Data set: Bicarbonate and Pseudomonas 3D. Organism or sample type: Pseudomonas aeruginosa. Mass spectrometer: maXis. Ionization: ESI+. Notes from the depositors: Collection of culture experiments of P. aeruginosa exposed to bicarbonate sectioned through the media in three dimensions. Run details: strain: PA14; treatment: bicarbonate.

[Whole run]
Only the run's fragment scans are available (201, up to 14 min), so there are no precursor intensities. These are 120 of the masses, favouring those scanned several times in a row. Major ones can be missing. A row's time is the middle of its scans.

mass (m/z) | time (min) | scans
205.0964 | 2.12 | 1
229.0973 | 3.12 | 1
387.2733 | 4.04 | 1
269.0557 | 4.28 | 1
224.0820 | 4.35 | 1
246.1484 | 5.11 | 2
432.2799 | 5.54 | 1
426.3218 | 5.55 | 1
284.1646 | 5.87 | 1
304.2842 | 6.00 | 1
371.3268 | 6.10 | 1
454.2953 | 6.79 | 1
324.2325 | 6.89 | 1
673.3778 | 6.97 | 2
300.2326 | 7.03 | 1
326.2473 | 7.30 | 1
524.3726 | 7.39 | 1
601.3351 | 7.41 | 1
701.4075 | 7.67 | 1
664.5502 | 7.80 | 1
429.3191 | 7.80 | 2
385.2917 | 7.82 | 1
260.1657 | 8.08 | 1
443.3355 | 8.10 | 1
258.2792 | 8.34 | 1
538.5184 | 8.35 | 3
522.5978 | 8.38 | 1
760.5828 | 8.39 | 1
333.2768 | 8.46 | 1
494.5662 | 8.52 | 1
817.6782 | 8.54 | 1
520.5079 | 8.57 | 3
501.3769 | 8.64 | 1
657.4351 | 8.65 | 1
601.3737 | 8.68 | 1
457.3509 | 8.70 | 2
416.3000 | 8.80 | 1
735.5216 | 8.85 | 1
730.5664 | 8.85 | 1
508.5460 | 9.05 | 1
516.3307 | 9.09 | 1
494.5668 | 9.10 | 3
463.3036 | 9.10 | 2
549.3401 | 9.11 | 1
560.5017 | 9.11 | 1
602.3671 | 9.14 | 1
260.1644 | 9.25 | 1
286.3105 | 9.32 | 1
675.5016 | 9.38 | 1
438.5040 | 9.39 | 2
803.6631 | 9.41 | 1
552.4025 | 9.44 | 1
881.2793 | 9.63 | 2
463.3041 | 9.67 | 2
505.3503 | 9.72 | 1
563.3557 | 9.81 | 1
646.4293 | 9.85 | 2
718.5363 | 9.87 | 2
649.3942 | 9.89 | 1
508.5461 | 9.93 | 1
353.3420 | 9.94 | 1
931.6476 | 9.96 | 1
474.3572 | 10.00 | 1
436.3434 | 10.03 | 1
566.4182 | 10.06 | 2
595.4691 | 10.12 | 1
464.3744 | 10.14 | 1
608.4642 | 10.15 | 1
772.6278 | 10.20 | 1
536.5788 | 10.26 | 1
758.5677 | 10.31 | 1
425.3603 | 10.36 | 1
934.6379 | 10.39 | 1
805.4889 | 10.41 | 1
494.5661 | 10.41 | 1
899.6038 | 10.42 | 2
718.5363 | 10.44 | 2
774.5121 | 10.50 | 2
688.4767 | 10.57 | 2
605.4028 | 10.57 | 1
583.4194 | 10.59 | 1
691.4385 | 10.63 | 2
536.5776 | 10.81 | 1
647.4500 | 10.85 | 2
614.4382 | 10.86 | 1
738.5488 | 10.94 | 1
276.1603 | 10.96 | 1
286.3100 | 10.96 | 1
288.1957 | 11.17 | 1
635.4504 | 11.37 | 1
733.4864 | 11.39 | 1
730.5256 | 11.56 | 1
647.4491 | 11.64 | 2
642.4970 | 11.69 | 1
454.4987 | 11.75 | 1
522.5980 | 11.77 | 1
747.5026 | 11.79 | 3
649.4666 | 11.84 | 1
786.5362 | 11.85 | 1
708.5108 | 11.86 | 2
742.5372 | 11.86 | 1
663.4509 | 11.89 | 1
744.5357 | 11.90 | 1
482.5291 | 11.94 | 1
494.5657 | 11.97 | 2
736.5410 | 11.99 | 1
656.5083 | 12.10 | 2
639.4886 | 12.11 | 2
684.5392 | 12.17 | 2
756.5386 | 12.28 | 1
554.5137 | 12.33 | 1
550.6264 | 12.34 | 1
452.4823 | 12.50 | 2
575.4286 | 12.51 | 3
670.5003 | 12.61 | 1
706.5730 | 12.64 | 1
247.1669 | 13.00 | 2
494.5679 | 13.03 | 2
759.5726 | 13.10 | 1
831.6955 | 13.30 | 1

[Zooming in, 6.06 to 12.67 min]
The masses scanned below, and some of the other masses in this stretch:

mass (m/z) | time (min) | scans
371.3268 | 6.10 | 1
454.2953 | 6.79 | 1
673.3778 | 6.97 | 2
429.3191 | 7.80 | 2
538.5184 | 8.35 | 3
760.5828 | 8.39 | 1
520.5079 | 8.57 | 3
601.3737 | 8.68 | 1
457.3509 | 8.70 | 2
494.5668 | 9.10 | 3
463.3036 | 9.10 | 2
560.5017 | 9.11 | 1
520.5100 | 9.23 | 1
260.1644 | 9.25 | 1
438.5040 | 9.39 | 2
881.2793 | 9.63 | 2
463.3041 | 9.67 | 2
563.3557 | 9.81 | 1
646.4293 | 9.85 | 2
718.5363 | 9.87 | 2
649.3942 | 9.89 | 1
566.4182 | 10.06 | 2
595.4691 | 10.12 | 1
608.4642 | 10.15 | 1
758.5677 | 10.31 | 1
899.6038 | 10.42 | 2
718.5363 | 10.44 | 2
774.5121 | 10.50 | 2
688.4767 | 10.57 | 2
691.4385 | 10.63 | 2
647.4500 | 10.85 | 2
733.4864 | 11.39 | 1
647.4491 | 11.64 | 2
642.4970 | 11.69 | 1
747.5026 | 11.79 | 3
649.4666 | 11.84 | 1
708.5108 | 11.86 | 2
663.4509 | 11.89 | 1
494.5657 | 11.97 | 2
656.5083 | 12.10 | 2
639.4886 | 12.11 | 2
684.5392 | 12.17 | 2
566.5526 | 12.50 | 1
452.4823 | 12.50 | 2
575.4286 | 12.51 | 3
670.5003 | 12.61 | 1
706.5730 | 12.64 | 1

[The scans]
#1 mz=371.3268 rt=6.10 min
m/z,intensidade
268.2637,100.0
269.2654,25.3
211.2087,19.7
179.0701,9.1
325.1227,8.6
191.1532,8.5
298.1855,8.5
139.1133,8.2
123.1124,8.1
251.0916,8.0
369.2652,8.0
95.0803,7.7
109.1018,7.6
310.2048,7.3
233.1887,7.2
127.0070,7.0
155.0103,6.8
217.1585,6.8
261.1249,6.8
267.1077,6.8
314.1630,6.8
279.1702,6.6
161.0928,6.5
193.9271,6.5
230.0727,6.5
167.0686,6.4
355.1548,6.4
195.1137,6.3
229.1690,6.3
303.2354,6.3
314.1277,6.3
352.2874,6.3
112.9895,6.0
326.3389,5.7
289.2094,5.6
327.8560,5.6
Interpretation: Composition C21H43N2O3+; not identified further. Confidence 0.93.
Peak formulas, by exact mass: 109.1018: C8H13+ | 161.0928: C6H13N2O3+ | 191.1532: C12H19N2+ | 268.2637: C17H34NO+

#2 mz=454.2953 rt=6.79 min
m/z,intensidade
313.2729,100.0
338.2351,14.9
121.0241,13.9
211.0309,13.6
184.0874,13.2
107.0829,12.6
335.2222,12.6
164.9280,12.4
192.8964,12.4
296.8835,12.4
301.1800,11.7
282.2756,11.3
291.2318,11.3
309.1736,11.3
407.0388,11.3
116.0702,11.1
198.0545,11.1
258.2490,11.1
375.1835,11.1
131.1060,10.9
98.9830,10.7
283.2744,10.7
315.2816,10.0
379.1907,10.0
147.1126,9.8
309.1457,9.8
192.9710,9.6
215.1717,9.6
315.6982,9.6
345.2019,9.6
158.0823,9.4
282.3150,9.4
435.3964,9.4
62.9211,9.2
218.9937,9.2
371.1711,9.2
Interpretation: Fragments are those of a lysophosphatidylethanolamine. Mass fits LPE 16:0, C21H44NO7P, as [M+H]+.
Peak formulas, by exact mass: 98.9830: H4O4P+ | 116.0702: C5H10NO2+ | 131.1060: C7H15O2+ | 282.3150: C19H40N+ | 291.2318: C19H31O2+ | 309.1457: C13H26O6P+ | 313.2729: C19H37O3+ | 335.2222: C20H31O4+ | 345.2019: C14H34O7P+

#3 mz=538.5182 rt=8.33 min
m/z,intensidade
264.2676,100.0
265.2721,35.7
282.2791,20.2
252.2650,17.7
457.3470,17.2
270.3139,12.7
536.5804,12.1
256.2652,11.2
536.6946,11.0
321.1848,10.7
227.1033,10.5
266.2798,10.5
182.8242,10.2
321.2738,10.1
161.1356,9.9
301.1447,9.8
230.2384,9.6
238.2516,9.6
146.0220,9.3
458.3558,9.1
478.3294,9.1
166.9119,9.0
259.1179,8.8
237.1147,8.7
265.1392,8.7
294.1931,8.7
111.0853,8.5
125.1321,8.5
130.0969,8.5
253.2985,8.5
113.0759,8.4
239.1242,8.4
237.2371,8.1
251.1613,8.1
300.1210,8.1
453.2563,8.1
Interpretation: Cer 18:1;O2/16:0, C34H67NO3, [M+H]+; ceramide by its class-specific fragments. Double-bond positions are not determined.
Peak formulas, by exact mass: 125.1321: C9H17+ | 238.2516: C16H32N+ | 264.2676: C18H34N+ | 270.3139: C18H40N+ | 282.2791: C18H36NO+

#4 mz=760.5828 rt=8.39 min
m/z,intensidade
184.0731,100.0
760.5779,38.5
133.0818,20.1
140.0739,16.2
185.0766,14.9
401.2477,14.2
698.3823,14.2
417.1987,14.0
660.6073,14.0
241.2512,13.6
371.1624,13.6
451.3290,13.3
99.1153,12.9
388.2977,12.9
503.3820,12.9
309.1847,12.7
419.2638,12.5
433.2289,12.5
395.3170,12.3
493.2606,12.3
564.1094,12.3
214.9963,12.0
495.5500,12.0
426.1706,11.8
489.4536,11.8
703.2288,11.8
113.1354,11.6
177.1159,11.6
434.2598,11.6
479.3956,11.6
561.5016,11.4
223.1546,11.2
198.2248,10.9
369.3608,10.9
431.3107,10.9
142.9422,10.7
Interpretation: [M+H]+ of PC 34:1, C42H82NO8P (rule-based lipid annotation).
Peak formulas, by exact mass: 177.1159: C11H15NO+• | 184.0731: C5H15NO4P+ | 223.1546: C10H23O5+ | 241.2512: C16H33O+ | 309.1847: C21H25O2+ | 395.3170: C24H43O4+ | 495.5500: C34H71O+ | 760.5779: C42H83NO8P+ precursor

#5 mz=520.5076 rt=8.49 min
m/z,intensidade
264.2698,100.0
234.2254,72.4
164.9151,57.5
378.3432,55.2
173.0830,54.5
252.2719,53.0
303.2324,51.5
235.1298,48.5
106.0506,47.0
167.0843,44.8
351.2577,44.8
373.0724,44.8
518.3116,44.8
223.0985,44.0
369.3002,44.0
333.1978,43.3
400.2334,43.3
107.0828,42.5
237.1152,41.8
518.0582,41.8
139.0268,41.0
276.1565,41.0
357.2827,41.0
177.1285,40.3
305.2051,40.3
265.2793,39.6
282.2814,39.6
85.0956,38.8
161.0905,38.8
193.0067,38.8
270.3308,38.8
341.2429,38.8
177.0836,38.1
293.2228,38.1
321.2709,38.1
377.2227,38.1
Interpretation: The fragments point to ceramide: Cer 18:1;O2/16:0, C34H67NO3, [M+H-H2O]+.
Peak formulas, by exact mass: 177.1285: C12H17O+ | 264.2698: C18H34N+

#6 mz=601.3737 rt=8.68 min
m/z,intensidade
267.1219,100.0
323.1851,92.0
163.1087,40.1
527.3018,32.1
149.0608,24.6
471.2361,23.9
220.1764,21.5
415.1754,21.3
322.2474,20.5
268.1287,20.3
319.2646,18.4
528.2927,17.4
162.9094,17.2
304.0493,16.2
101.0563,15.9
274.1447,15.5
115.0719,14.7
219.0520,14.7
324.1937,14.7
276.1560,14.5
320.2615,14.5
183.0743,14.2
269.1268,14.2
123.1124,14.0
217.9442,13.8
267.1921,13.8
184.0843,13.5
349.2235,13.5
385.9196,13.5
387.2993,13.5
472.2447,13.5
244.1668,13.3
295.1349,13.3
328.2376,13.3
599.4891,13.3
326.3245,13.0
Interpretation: Best ion formula, uncertain: C35H53O8+.

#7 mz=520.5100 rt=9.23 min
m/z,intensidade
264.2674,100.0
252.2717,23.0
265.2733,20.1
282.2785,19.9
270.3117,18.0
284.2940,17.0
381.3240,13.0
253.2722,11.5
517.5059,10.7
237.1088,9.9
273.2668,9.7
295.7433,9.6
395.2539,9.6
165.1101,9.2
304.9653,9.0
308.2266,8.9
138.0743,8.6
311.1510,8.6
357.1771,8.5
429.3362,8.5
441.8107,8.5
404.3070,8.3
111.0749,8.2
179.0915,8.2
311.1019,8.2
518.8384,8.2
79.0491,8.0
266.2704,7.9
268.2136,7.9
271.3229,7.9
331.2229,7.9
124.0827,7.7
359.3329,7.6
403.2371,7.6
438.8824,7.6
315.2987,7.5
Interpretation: Lipid: Cer 18:1;O2/16:0 (C34H67NO3, [M+H-H2O]+).
Peak formulas, by exact mass: 264.2674: C18H34N+ | 282.2785: C18H36NO+ | 284.2940: C18H38NO+

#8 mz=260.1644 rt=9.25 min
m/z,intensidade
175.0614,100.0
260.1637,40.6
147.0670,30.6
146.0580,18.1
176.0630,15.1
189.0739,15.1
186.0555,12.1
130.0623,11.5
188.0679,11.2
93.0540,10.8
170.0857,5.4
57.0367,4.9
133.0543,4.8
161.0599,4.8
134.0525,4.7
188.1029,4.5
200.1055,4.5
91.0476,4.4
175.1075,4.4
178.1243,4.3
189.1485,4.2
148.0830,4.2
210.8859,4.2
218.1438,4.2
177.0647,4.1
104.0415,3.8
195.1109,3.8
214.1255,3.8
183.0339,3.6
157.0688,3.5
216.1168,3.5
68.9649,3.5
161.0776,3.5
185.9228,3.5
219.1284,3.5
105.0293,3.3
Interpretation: Ion C16H22NO2+, likely [M+H]+ of C16H21NO2; structure open. Confidence 0.99. Likely class: Quinolines and derivatives.
Peak formulas, by exact mass: 147.0670: C9H9NO+• | 161.0599: C10H9O2+ loss of C6H13N | 175.0614: C10H9NO2+• | 200.1055: C13H14NO+ loss of C3H8O | 260.1637: C16H22NO2+ precursor
Candidates for C16H21NO2 [M+H]+, with the chance of each: 2-heptyl-3-hydroxy-4(1H)-Quinolone, CCCCCCCc1nc2ccccc2c(O)c1O (31%) | something else (69%)

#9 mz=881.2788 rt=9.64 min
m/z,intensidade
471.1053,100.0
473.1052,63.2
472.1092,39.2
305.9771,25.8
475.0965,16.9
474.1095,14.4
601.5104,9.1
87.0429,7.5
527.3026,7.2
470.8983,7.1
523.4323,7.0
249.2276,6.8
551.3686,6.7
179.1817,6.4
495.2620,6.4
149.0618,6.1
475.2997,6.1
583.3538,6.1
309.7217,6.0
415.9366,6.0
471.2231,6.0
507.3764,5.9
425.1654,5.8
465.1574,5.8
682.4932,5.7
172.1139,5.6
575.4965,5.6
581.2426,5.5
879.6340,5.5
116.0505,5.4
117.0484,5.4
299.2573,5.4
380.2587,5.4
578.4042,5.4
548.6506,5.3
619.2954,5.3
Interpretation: Fragments with one fitting formula: 116.0505 C8H6N+, 87.0429 C4H7O2+.

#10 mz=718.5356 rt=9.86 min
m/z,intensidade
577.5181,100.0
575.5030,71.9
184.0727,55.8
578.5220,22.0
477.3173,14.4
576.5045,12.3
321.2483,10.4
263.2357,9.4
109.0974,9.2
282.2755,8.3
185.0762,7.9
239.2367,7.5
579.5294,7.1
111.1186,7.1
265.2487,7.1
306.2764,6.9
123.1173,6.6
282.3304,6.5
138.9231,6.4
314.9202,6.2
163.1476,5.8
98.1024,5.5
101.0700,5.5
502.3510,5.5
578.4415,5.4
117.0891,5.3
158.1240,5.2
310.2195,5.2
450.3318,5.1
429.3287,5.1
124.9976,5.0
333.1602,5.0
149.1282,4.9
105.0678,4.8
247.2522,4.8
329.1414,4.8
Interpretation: Composition C39H77NO8P+; not identified further. Confidence 0.99. Likely class: Glycerophospholipids.
Peak formulas, by exact mass: 123.1173: C9H15+ | 163.1476: C12H19+ | 184.0727: C5H15NO4P+ | 239.2367: C16H31O+ | 263.2357: C18H31O+ | 306.2764: C20H36NO+ | 333.1602: C19H26O3P+ | 450.3318: C23H49NO5P+ | 502.3510: C23H53NO8P+ | 575.5030: C37H67O4+ | 577.5181: C37H69O4+

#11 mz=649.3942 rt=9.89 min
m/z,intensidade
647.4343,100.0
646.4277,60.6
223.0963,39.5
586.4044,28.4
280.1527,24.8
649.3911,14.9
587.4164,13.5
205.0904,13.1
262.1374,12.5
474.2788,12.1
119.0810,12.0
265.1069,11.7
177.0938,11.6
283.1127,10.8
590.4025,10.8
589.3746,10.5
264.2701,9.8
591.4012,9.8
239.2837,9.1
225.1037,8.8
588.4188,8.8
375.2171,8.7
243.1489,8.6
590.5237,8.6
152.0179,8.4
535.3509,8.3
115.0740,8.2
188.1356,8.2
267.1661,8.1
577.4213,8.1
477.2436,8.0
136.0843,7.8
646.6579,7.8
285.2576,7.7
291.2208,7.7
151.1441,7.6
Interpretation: Precursor loses C2H4O2 to 589.3746. Fragments with one fitting formula: 119.0810 C4H11N2O2+.

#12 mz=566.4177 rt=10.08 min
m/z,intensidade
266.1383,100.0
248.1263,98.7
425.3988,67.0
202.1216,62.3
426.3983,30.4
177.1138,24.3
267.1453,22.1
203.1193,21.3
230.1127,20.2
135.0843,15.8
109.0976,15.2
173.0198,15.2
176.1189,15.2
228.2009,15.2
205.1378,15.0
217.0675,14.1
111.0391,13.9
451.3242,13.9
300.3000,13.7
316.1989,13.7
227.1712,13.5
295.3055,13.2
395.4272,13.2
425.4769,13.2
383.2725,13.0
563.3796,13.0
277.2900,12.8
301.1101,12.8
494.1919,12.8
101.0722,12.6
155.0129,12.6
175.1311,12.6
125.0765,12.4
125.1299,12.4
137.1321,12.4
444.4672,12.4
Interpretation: lysophosphatidylethanolamine; LPE 24:0; C29H60NO7P; [M+H]+. Branching and the place of the chain on the backbone are not determined.
Peak formulas, by exact mass: 137.1321: C10H17+ | 173.0198: C3H10O6P+ | 202.1216: C13H16NO+ | 248.1263: C14H18NO3+ | 266.1383: C14H20NO4+ | 277.2900: C20H37+ | 395.4272: C27H55O+ | 425.3988: C27H53O3+

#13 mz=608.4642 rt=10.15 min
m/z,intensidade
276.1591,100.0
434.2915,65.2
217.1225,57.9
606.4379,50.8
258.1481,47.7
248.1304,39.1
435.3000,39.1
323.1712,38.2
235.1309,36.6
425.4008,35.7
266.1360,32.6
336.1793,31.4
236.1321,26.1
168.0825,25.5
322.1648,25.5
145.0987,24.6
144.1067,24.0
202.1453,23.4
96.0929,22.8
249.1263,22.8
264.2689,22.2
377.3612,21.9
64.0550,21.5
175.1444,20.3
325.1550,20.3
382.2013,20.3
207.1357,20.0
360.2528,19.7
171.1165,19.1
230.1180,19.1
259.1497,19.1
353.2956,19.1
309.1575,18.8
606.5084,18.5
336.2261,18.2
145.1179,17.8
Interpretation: Fragments with one fitting formula: 171.1165 C13H15+.

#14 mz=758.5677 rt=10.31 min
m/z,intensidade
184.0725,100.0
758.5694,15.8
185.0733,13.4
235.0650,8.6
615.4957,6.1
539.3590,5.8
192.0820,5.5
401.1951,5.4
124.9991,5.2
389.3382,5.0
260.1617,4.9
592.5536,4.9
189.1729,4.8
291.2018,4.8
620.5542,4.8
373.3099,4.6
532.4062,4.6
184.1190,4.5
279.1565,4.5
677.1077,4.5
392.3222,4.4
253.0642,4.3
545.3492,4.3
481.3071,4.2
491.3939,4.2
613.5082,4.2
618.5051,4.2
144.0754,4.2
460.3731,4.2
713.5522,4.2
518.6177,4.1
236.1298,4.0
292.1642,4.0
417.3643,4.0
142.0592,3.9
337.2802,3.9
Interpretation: Fragments are those of a phosphatidylcholine. Mass fits PC 34:2, C42H80NO8P, as [M+H]+.
Peak formulas, by exact mass: 124.9991: C2H6O4P+ | 184.0725: C5H15NO4P+ | 279.1565: C16H23O4+ | 373.3099: C25H41O2+ | 389.3382: C26H45O2+ | 615.4957: C39H67O5+ | 713.5522: C41H78O7P+ loss of CH3NO | 758.5694: C42H81NO8P+ precursor

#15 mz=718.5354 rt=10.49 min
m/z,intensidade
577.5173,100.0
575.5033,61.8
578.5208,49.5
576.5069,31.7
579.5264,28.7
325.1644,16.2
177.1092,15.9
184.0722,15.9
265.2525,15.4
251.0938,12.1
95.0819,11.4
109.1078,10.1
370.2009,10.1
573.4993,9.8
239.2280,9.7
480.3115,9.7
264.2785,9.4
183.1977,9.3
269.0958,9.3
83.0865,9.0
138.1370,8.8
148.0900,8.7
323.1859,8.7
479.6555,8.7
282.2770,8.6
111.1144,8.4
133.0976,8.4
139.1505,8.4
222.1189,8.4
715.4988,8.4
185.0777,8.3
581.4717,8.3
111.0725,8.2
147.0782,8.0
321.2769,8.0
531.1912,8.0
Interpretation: Composition C39H77NO8P+; not identified further. Confidence 0.94. Likely class: Glycerophospholipids.
Peak formulas, by exact mass: 83.0865: C6H11+ | 184.0722: C5H15NO4P+ | 265.2525: C18H33O+ | 282.2770: C18H36NO+ | 321.2769: C21H37O2+ | 323.1859: C18H27O5+ | 480.3115: C23H47NO7P+ | 573.4993: C34H70O4P+ | 575.5033: C37H67O4+ | 576.5069: C33H71NO4P+ | 577.5173: C37H69O4+

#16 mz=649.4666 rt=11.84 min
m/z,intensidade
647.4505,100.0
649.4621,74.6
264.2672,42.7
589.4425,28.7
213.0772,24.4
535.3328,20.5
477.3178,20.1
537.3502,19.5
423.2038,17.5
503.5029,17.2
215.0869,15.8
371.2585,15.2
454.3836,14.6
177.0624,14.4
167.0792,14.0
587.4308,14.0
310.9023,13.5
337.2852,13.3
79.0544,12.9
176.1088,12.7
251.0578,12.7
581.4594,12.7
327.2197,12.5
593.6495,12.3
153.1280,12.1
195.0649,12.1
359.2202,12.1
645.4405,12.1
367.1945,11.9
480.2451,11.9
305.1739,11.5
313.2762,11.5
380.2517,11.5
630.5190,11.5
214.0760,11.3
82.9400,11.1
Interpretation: Precursor loses C2H4O2 to 589.4425. Fragments with one fitting formula: 153.1280 C10H17O+, 79.0544 C6H7+.

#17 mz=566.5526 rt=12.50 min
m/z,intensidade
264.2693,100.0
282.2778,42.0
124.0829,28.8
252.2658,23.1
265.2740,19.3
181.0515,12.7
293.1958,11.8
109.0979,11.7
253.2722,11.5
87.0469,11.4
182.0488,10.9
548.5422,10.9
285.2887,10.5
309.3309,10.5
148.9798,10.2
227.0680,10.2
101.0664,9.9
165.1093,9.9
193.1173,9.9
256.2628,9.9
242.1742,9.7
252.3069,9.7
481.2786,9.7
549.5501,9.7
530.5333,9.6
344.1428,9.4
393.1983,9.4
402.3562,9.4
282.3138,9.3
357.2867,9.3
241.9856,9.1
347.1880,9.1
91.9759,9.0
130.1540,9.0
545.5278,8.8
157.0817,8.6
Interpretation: Lipid: Cer 18:1;O2/18:0 (C36H71NO3, [M+H]+).
Peak formulas, by exact mass: 242.1742: C13H24NO3+ | 256.2628: C16H34NO+ | 264.2693: C18H34N+ | 282.2778: C18H36NO+ | 282.3138: C19H40N+ | 548.5422: C36H70NO2+ loss of H2O

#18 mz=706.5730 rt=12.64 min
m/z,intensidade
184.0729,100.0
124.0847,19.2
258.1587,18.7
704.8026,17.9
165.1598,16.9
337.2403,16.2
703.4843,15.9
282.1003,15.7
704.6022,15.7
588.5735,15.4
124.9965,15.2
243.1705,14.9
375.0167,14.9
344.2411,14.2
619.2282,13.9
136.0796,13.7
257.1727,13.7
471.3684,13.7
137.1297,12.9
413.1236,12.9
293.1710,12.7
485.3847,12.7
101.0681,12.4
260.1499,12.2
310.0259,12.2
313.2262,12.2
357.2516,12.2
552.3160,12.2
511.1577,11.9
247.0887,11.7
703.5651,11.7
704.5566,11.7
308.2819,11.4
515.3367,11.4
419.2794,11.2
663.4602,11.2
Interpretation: Lipid: PC O-31:0 (C39H80NO7P, [M+H]+).
Peak formulas, by exact mass: 184.0729: C5H15NO4P+ | 257.1727: C14H25O4+

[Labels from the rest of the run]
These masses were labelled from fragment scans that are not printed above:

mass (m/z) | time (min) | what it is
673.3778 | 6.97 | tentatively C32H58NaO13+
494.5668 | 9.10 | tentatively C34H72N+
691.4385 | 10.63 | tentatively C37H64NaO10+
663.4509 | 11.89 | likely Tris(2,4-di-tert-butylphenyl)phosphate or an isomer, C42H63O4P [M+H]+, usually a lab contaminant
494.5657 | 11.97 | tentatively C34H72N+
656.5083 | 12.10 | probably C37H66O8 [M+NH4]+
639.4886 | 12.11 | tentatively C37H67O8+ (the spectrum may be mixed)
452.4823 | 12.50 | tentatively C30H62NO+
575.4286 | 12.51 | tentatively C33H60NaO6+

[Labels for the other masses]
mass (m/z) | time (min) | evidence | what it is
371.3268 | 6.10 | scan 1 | C21H43N2O3+
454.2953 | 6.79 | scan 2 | LPE 16:0, C21H44NO7P [M+H]+
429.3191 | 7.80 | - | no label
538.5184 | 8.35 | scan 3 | Cer 18:1;O2/16:0, C34H67NO3 [M+H]+
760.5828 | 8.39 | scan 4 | PC 34:1, C42H82NO8P [M+H]+
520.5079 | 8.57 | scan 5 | Cer 18:1;O2/16:0, C34H67NO3 [M+H-H2O]+
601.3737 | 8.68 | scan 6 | tentatively C35H53O8+
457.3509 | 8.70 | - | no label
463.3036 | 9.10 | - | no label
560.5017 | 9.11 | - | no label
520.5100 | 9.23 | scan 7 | Cer 18:1;O2/16:0, C34H67NO3 [M+H-H2O]+
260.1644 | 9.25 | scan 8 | probably C16H21NO2 [M+H]+
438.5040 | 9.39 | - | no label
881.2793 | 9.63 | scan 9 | no label
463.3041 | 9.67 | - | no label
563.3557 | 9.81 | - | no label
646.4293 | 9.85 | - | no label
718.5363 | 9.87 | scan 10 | C39H77NO8P+
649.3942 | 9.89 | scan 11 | no label
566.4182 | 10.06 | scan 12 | LPE 24:0, C29H60NO7P [M+H]+
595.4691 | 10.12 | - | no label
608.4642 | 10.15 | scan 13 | no label
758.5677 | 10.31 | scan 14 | PC 34:2, C42H80NO8P [M+H]+
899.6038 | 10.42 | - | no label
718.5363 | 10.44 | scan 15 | C39H77NO8P+
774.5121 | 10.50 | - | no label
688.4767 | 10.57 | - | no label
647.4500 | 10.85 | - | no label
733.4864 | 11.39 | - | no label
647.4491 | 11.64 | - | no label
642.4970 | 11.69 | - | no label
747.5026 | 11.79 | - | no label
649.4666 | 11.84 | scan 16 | no label
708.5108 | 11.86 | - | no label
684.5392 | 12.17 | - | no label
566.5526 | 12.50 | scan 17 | Cer 18:1;O2/18:0, C36H71NO3 [M+H]+
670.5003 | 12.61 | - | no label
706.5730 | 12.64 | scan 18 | PC O-31:0, C39H80NO7P [M+H]+